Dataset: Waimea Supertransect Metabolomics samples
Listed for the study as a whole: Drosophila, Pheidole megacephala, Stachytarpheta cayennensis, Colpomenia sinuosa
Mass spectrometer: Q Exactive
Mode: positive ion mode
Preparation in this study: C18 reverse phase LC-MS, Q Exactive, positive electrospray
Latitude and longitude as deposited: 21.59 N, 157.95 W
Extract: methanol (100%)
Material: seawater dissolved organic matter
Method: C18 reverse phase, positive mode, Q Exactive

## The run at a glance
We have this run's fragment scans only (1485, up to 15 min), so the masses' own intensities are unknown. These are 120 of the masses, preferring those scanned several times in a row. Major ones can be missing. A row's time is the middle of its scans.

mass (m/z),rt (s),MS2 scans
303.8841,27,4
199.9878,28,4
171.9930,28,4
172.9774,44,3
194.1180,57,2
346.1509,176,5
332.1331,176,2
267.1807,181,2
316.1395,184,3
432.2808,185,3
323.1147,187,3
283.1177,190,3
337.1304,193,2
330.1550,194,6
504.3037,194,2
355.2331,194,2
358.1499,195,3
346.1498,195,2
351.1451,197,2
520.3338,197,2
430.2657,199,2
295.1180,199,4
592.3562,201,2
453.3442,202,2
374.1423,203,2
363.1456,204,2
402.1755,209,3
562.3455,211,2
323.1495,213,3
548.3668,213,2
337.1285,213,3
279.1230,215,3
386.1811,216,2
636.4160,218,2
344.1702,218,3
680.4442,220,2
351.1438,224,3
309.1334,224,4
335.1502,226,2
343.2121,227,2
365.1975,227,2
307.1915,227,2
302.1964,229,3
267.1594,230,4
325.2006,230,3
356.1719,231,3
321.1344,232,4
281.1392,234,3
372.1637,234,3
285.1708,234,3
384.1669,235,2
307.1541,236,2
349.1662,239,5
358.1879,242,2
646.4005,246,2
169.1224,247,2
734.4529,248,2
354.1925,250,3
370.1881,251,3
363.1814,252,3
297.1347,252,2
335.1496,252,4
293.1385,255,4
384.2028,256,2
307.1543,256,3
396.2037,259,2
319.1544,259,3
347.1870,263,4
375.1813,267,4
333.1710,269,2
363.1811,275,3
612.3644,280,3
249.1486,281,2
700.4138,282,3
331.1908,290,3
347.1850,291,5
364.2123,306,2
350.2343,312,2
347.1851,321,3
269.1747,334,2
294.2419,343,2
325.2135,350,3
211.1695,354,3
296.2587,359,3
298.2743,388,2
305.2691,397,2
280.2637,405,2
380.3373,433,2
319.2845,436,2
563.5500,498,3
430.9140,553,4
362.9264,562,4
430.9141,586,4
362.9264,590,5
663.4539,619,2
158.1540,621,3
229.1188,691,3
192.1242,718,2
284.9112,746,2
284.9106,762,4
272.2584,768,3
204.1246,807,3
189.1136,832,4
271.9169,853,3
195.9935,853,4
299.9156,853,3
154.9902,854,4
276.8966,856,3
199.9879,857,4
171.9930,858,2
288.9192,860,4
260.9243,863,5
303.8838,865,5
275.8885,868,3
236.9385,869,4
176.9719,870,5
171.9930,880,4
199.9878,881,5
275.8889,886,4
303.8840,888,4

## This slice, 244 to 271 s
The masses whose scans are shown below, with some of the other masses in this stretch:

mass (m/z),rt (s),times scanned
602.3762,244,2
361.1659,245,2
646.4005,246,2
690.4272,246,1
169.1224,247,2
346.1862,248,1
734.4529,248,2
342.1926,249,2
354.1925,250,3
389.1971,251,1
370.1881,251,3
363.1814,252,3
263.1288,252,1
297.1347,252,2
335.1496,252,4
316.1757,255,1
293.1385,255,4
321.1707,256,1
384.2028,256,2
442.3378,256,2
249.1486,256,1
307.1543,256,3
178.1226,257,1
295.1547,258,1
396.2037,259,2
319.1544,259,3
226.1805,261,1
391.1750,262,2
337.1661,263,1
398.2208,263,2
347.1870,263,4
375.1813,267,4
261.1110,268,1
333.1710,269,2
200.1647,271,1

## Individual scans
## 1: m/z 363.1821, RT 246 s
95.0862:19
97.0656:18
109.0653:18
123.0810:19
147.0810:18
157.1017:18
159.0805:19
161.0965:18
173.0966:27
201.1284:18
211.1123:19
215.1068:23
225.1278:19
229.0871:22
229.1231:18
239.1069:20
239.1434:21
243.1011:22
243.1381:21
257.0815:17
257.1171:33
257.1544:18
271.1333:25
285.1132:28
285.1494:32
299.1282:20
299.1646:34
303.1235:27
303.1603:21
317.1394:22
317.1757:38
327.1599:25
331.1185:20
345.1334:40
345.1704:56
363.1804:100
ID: Probably not a sample metabolite as such: calcium adduct ion, CaC17H32O4Na+. (p = 0.54)

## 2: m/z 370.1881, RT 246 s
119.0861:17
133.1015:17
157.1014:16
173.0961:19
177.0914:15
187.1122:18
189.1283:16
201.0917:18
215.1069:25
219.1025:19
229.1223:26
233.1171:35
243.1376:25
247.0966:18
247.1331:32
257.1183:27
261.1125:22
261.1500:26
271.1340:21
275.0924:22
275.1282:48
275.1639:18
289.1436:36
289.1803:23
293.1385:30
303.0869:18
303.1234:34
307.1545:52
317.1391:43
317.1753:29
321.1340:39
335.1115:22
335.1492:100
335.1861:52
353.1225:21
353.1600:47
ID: Probably not a sample metabolite as such: calcium adduct ion, CaC17H32NO5+. (p = 0.62)

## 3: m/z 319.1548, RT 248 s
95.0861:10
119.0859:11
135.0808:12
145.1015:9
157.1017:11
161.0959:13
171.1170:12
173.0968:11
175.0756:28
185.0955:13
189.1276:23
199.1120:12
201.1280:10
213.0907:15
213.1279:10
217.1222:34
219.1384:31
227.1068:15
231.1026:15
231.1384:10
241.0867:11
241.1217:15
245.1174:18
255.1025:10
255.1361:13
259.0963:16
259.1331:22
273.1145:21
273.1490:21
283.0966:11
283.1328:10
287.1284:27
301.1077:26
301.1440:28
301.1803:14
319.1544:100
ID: Composition C18H23O5+; not identified further. (p = 1.00).
Peak assignments:
95.0861 C7H11+
119.0859 C9H11+
135.0808 C9H11O+
145.1015 C11H13+
157.1017 C12H13+
161.0959 C11H13O+
171.1170 C13H15+
173.0968 C12H13O+
175.0756 C11H11O2+
189.1276 C13H17O+
199.1120 C14H15O+
201.1280 C14H17O+
213.1279 C15H17O+
219.1384 C14H19O2+
227.1068 C15H15O2+ (C3H8O3 lost)
231.1026 C14H15O3+ (C4H8O2 lost)
231.1384 C15H19O2+ (C3H4O3 lost)
241.0867 C15H13O3+
245.1174 C15H17O3+ (C3H6O2 lost)
255.1025 C16H15O3+
259.1331 C16H19O3+ (C2H4O2 lost)
273.1145 C16H17O4+ (C2H6O lost)
273.1490 C17H21O3+ (CH2O2 lost)
283.1328 C18H19O3+ (2 H2O lost)
287.1284 C17H19O4+ (CH4O lost)
301.1440 C18H21O4+ (H2O lost)
319.1544 C18H23O5+ (precursor)

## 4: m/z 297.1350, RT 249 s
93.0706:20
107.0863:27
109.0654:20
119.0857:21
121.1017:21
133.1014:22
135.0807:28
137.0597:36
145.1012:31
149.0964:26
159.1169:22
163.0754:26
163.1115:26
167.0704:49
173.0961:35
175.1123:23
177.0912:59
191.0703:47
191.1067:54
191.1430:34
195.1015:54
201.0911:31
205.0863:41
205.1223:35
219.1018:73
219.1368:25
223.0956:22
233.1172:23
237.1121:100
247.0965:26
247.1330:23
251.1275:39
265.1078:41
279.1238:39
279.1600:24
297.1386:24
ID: Ion C15H21O6+, likely [M+H]+ of C15H20O6; structure open. (p = 0.77).
Peak assignments:
93.0706 C7H9+
107.0863 C8H11+
109.0654 C7H9O+
119.0857 C9H11+
121.1017 C9H13+
133.1014 C10H13+
135.0807 C9H11O+
137.0597 C8H9O2+
145.1012 C11H13+
149.0964 C10H13O+
159.1169 C12H15+
163.0754 C10H11O2+
167.0704 C9H11O3+
173.0961 C12H13O+
175.1123 C12H15O+
177.0912 C11H13O2+
191.0703 C11H11O3+
191.1067 C12H15O2+
191.1430 C13H19O+
201.0911 C13H13O2+
205.0863 C12H13O3+ (C3H8O3 lost)
205.1223 C13H17O2+ (C2H4O4 lost)
219.1018 C13H15O3+ (C2H6O3 lost)
233.1172 C14H17O3+ (CH2O2 + H2O lost)
237.1121 C13H17O4+ (C2H4O2 lost)
247.0965 C14H15O4+
265.1078 C14H17O5+ (CH4O lost)
279.1238 C15H19O5+ (H2O lost)

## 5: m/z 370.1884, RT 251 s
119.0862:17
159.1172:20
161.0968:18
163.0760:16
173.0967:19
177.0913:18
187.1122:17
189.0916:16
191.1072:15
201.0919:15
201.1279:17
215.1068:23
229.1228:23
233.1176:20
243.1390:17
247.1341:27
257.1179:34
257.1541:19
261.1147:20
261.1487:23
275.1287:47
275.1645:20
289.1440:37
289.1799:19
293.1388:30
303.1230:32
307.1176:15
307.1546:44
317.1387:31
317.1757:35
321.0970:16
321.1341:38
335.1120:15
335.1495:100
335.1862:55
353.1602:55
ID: Probably not a sample metabolite as such: calcium adduct ion, CaC17H32NO5+. (p = 0.62)

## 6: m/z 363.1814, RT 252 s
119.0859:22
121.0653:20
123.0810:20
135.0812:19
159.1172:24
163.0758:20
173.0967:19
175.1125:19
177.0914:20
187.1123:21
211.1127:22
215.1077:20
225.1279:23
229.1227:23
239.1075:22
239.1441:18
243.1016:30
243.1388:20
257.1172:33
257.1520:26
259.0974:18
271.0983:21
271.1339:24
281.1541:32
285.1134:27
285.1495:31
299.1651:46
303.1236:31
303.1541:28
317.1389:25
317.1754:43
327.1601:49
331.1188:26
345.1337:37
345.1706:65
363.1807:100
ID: Ion C20H27O6+, likely [M+H]+ of C20H26O6; structure open. (p = 0.86).
Peak assignments:
119.0859 C9H11+
121.0653 C8H9O+
123.0810 C8H11O+
135.0812 C9H11O+
159.1172 C12H15+
163.0758 C10H11O2+
173.0967 C12H13O+
175.1125 C12H15O+
177.0914 C11H13O2+
187.1123 C13H15O+
211.1127 C15H15O+
215.1077 C14H15O2+
225.1279 C16H17O+
229.1227 C15H17O2+
239.1441 C17H19O+
243.1016 C15H15O3+
243.1388 C16H19O2+
257.1172 C16H17O3+
259.0974 C15H15O4+
271.1339 C17H19O3+ (C3H8O3 lost)
281.1541 C19H21O2+
285.1134 C17H17O4+
285.1495 C18H21O3+ (C2H6O3 lost)
299.1651 C19H23O3+ (CH2O2 + H2O lost)
303.1236 C17H19O5+ (C3H8O lost)
317.1389 C18H21O5+ (C2H6O lost)
317.1754 C19H25O4+ (CH2O2 lost)
327.1601 C20H23O4+ (2 H2O lost)
345.1706 C20H25O5+ (H2O lost)
363.1807 C20H27O6+ (precursor)

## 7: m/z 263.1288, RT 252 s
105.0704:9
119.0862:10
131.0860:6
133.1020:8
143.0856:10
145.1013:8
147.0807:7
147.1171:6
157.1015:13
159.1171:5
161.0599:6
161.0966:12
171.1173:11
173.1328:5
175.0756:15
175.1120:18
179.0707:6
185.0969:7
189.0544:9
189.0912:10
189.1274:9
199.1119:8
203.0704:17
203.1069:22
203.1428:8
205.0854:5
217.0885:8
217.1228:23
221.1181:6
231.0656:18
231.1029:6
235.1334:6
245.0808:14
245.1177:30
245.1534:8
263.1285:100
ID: Composition C15H19O4+; not identified further. (p = 1.00).
Peak assignments:
105.0704 C8H9+
119.0862 C9H11+
131.0860 C10H11+
133.1020 C10H13+
143.0856 C11H11+
145.1013 C11H13+
147.0807 C10H11O+
147.1171 C11H15+
157.1015 C12H13+
159.1171 C12H15+
161.0599 C10H9O2+
161.0966 C11H13O+
171.1173 C13H15+ (C2H4O4 lost)
173.1328 C13H17+ (C2H2O4 lost)
175.0756 C11H11O2+ (C4H8O2 lost)
175.1120 C12H15O+ (C3H4O3 lost)
179.0707 C10H11O3+ (C5H8O lost)
185.0969 C13H13O+ (C2H6O3 lost)
189.0912 C12H13O2+ (C3H6O2 lost)
189.1274 C13H17O+ (C2H2O3 lost)
199.1119 C14H15O+ (CH2O2 + H2O lost)
203.0704 C12H11O3+ (C3H8O lost)
203.1069 C13H15O2+ (C2H4O2 lost)
217.1228 C14H17O2+ (CH2O2 lost)
221.1181 C13H17O3+ (C2H2O lost)
231.1029 C14H15O3+ (CH4O lost)
235.1334 C14H19O3+ (CO lost)
245.1177 C15H17O3+ (H2O lost)
263.1285 C15H19O4+ (precursor)

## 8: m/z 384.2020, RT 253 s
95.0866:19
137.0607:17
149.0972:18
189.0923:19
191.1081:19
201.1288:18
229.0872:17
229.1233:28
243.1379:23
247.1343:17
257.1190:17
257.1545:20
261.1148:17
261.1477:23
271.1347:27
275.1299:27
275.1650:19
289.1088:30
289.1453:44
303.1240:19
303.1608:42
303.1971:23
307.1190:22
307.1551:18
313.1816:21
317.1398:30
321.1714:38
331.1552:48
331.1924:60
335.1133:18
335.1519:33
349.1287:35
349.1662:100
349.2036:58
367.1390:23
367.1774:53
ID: Ion C19H30NO7+, likely [M+NH4]+ of C19H26O7; structure open. (p = 0.95).
Peak assignments:
95.0866 C7H11+
137.0607 C8H9O2+
149.0972 C10H13O+
189.0923 C12H13O2+
191.1081 C12H15O2+
201.1288 C14H17O+
243.1379 C16H19O2+
247.1343 C15H19O3+
257.1190 C16H17O3+
257.1545 C17H21O2+
271.1347 C17H19O3+
275.1299 C16H19O4+
275.1650 C17H23O3+
289.1088 C16H17O5+
289.1453 C17H21O4+
303.1240 C17H19O5+
303.1608 C18H23O4+
307.1190 C16H19O6+
307.1551 C17H23O5+ (C2H7NO2 lost)
317.1398 C18H21O5+
321.1714 C18H25O5+ (CH5NO2 lost)
331.1552 C19H23O5+ (2 H2O + NH3 lost)
335.1519 C18H23O6+
349.1662 C19H25O6+ (H2O + NH3 lost)
367.1774 C19H27O7+ (NH3 lost)

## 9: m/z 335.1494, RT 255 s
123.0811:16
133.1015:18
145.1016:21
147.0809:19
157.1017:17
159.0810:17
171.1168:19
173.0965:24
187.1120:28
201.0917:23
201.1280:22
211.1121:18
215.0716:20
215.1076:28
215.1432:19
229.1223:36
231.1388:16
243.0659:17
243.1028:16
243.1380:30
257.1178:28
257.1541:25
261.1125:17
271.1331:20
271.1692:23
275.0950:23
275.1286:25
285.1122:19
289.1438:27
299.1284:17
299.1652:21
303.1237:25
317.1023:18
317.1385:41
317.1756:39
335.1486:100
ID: Composition C18H23O6+; not identified further. This scan alone may not settle the call. (p = 0.97).
Peak assignments:
123.0811 C8H11O+
133.1015 C10H13+
145.1016 C11H13+
147.0809 C10H11O+
157.1017 C12H13+
159.0810 C11H11O+
171.1168 C13H15+
173.0965 C12H13O+
187.1120 C13H15O+
201.0917 C13H13O2+
201.1280 C14H17O+
211.1121 C15H15O+
215.0716 C13H11O3+
215.1076 C14H15O2+
215.1432 C15H19O+
229.1223 C15H17O2+
231.1388 C15H19O2+
243.1028 C15H15O3+ (C3H8O3 lost)
243.1380 C16H19O2+ (C2H4O4 lost)
257.1178 C16H17O3+ (C2H6O3 lost)
257.1541 C17H21O2+ (CH2O4 lost)
261.1125 C15H17O4+ (C3H6O2 lost)
271.1331 C17H19O3+ (CH2O2 + H2O lost)
275.1286 C16H19O4+ (C2H4O2 lost)
285.1122 C17H17O4+
289.1438 C17H21O4+ (CH2O2 lost)
299.1284 C18H19O4+ (2 H2O lost)
303.1237 C17H19O5+ (CH4O lost)
317.1385 C18H21O5+ (H2O lost)
335.1486 C18H23O6+ (precursor)

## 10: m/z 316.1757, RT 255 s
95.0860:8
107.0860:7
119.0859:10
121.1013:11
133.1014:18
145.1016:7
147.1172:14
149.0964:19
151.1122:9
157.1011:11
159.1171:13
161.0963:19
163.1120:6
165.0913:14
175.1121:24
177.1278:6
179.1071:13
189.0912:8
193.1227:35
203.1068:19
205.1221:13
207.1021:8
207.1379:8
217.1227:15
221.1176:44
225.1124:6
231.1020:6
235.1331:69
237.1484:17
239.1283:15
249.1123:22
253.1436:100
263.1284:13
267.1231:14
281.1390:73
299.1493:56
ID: Ion C15H26NO6+, likely [M+NH4]+ of C15H22O6; structure open. (p = 0.99).
Peak assignments:
95.0860 C7H11+
107.0860 C8H11+
119.0859 C9H11+
121.1013 C9H13+
133.1014 C10H13+
145.1016 C11H13+
147.1172 C11H15+
149.0964 C10H13O+
151.1122 C10H15O+
157.1011 C12H13+
159.1171 C12H15+
161.0963 C11H13O+
163.1120 C11H15O+
165.0913 C10H13O2+
175.1121 C12H15O+
177.1278 C12H17O+
179.1071 C11H15O2+
189.0912 C12H13O2+
193.1227 C12H17O2+
203.1068 C13H15O2+
207.1021 C12H15O3+
207.1379 C13H19O2+
217.1227 C14H17O2+
221.1176 C13H17O3+
225.1124 C12H17O4+ (C3H9NO2 lost)
231.1020 C14H15O3+
235.1331 C14H19O3+
239.1283 C13H19O4+ (C2H7NO2 lost)
249.1123 C14H17O4+
253.1436 C14H21O4+ (CH5NO2 lost)
263.1284 C15H19O4+ (2 H2O + NH3 lost)
267.1231 C14H19O5+
281.1390 C15H21O5+ (H2O + NH3 lost)
299.1493 C15H23O6+ (NH3 lost)
Candidates for C15H22O6 [M+NH4]+, with the chance of each:
4% CC1CCC2C(C)C(=O)OC3OC4(C)OOC32C1CC4O
4% Pseudo-anisatin, CC1CC(O)C2(O)C13CC(=O)OCC2(C)C(C)(O)C(=O)C3
3% CC(=O)C1CCC(C)C2CCC3(C)OOC12C(OC=O)O3
89% other

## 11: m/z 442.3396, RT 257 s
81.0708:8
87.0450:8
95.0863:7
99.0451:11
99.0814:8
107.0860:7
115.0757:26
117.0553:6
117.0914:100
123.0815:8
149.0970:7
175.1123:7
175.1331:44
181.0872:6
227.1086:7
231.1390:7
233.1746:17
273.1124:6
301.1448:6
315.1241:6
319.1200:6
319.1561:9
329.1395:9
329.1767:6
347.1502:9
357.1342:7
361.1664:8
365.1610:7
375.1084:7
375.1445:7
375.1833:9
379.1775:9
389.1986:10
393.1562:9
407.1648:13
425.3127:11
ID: Ion C21H48NO8+, likely [M+NH4]+ of C21H44O8; structure open. This scan alone may not settle the call. (p = 0.87).
Peak assignments:
81.0708 C6H9+
87.0450 C4H7O2+
95.0863 C7H11+
99.0451 C5H7O2+
99.0814 C6H11O+
107.0860 C8H11+
115.0757 C6H11O2+
117.0553 C5H9O3+
117.0914 C6H13O2+
123.0815 C8H11O+
149.0970 C10H13O+
175.1123 C12H15O+
175.1331 C9H19O3+
181.0872 C10H13O3+
231.1390 C15H19O2+
425.3127 C21H45O8+ (NH3 lost)

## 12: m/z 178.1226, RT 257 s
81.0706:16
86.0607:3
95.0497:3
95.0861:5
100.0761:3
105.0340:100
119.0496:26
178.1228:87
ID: Composition C11H16NO+; not identified further. (p = 1.00).
Peak assignments:
81.0706 C6H9+ (C5H7NO lost)
95.0861 C7H11+ (C4H5NO lost)
105.0340 C7H5O+ (C4H11N lost)
119.0496 C8H7O+ (C3H9N lost)
178.1228 C11H16NO+ (precursor)

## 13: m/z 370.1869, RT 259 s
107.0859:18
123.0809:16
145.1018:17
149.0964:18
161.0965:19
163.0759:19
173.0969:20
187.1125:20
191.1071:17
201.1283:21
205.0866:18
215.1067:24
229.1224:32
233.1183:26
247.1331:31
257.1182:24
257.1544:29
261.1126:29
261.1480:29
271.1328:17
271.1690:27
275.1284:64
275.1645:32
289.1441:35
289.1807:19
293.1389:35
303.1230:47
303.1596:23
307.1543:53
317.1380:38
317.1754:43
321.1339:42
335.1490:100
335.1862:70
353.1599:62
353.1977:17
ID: Ion C18H28NO7+, likely [M+NH4]+ of C18H24O7; structure open. (p = 0.96).
Peak assignments:
107.0859 C8H11+
123.0809 C8H11O+
145.1018 C11H13+
149.0964 C10H13O+
161.0965 C11H13O+
163.0759 C10H11O2+
173.0969 C12H13O+
187.1125 C13H15O+
191.1071 C12H15O2+
201.1283 C14H17O+
205.0866 C12H13O3+
229.1224 C15H17O2+
233.1183 C14H17O3+
247.1331 C15H19O3+
257.1182 C16H17O3+
257.1544 C17H21O2+
261.1126 C15H17O4+
271.1328 C17H19O3+
275.1284 C16H19O4+
275.1645 C17H23O3+ (CH5NO4 lost)
289.1441 C17H21O4+
293.1389 C16H21O5+ (C2H7NO2 lost)
303.1230 C17H19O5+
307.1543 C17H23O5+ (CH5NO2 lost)
321.1339 C17H21O6+
335.1490 C18H23O6+ (H2O + NH3 lost)
353.1599 C18H25O7+ (NH3 lost)

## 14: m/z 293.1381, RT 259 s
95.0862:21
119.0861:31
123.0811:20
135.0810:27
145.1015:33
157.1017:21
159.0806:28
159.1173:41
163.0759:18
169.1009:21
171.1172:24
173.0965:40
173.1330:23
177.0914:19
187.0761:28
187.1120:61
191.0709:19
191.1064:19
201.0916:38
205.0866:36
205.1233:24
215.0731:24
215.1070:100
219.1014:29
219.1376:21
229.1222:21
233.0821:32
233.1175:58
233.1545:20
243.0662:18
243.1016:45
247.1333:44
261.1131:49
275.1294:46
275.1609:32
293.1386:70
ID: Composition C16H21O5+; not identified further. (p = 1.00).
Peak assignments:
95.0862 C7H11+
119.0861 C9H11+
123.0811 C8H11O+
135.0810 C9H11O+
145.1015 C11H13+
157.1017 C12H13+
159.0806 C11H11O+
159.1173 C12H15+
163.0759 C10H11O2+
171.1172 C13H15+
173.0965 C12H13O+
173.1330 C13H17+
177.0914 C11H13O2+
187.0761 C12H11O2+
187.1120 C13H15O+
191.0709 C11H11O3+
201.0916 C13H13O2+ (C3H8O3 lost)
205.0866 C12H13O3+ (C4H8O2 lost)
205.1233 C13H17O2+ (C3H4O3 lost)
215.1070 C14H15O2+ (C2H6O3 lost)
233.0821 C13H13O4+ (C3H8O lost)
233.1175 C14H17O3+ (C2H4O2 lost)
243.1016 C15H15O3+
247.1333 C15H19O3+ (CH2O2 lost)
261.1131 C15H17O4+ (CH4O lost)
275.1294 C16H19O4+ (H2O lost)
293.1386 C16H21O5+ (precursor)

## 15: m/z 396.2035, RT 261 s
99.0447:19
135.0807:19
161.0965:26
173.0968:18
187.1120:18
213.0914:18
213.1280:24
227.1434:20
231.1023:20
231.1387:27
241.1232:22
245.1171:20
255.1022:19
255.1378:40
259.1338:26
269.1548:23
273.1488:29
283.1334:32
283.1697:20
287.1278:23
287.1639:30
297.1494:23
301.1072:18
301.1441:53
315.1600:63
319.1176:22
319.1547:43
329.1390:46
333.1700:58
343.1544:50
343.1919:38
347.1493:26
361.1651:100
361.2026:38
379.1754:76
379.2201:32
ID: Ion C20H30NO7+, likely [M+NH4]+ of C20H26O7; structure open. (p = 0.95).
Peak assignments:
99.0447 C5H7O2+
135.0807 C9H11O+
161.0965 C11H13O+
173.0968 C12H13O+
187.1120 C13H15O+
213.0914 C14H13O2+
213.1280 C15H17O+
227.1434 C16H19O+
231.1023 C14H15O3+
231.1387 C15H19O2+
259.1338 C16H19O3+
269.1548 C18H21O2+
273.1488 C17H21O3+
283.1334 C18H19O3+
283.1697 C19H23O2+
287.1278 C17H19O4+
297.1494 C19H21O3+
301.1072 C17H17O5+
301.1441 C18H21O4+
315.1600 C19H23O4+
319.1176 C17H19O6+
319.1547 C18H23O5+ (C2H7NO2 lost)
329.1390 C19H21O5+
333.1700 C19H25O5+ (CH5NO2 lost)
343.1544 C20H23O5+ (2 H2O + NH3 lost)
347.1493 C19H23O6+
361.1651 C20H25O6+ (H2O + NH3 lost)
379.1754 C20H27O7+ (NH3 lost)

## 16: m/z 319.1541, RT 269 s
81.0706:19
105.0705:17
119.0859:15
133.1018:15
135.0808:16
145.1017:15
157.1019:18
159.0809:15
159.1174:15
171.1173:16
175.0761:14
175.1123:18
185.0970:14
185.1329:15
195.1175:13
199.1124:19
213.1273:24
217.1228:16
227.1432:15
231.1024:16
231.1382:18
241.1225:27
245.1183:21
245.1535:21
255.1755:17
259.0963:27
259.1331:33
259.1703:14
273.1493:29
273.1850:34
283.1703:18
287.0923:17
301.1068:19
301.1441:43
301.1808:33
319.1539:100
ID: Composition C18H23O5+; not identified further. (p = 1.00).
Peak assignments:
81.0706 C6H9+
105.0705 C8H9+
119.0859 C9H11+
133.1018 C10H13+
135.0808 C9H11O+
145.1017 C11H13+
157.1019 C12H13+
159.0809 C11H11O+
159.1174 C12H15+
171.1173 C13H15+
175.0761 C11H11O2+
175.1123 C12H15O+
185.0970 C13H13O+
185.1329 C14H17+
195.1175 C15H15+
199.1124 C14H15O+
217.1228 C14H17O2+
227.1432 C16H19O+ (C2H4O4 lost)
231.1024 C14H15O3+ (C4H8O2 lost)
231.1382 C15H19O2+ (C3H4O3 lost)
241.1225 C16H17O2+ (C2H6O3 lost)
245.1183 C15H17O3+ (C3H6O2 lost)
245.1535 C16H21O2+ (C2H2O3 lost)
259.1331 C16H19O3+ (C2H4O2 lost)
273.1493 C17H21O3+ (CH2O2 lost)
301.1441 C18H21O4+ (H2O lost)
319.1539 C18H23O5+ (precursor)

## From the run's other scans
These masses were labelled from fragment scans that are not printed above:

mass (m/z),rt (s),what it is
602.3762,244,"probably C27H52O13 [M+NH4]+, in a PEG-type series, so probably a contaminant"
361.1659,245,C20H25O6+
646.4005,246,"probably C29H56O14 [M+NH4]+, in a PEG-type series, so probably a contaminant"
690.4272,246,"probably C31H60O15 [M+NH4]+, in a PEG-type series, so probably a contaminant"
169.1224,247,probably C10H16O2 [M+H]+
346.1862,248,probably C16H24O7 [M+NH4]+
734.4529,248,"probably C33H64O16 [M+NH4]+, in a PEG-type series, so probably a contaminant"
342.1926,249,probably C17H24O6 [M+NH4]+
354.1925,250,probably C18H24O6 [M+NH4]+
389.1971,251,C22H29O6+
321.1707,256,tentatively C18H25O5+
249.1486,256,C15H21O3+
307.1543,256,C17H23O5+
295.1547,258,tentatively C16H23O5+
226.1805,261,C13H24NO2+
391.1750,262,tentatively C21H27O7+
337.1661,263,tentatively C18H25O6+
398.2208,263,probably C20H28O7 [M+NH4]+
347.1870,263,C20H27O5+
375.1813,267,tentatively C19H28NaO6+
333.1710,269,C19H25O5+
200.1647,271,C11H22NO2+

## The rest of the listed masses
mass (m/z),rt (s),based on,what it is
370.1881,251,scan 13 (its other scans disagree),probably C18H24O7 [M+NH4]+
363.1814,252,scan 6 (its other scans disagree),probably C20H26O6 [M+H]+
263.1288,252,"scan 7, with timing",probably [M+H-2H2O]+ of the molecule that gives 316.1757 (C15H22O6)
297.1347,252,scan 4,probably C15H20O6 [M+H]+
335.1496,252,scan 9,probably C18H23O6+
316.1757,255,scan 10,probably C15H22O6 [M+NH4]+
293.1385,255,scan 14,C16H21O5+
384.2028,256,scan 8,probably C19H26O7 [M+NH4]+
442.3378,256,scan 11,probably C21H44O8 [M+NH4]+
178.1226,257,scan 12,C11H16NO+
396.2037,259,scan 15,probably C20H26O7 [M+NH4]+
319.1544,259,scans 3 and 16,C18H23O5+
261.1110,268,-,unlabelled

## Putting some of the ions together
- At 255 s, 2 masses probably come from one molecule, C15H22O6: 316.1757 [M+NH4]+ and 263.1288 [M+H-2H2O]+.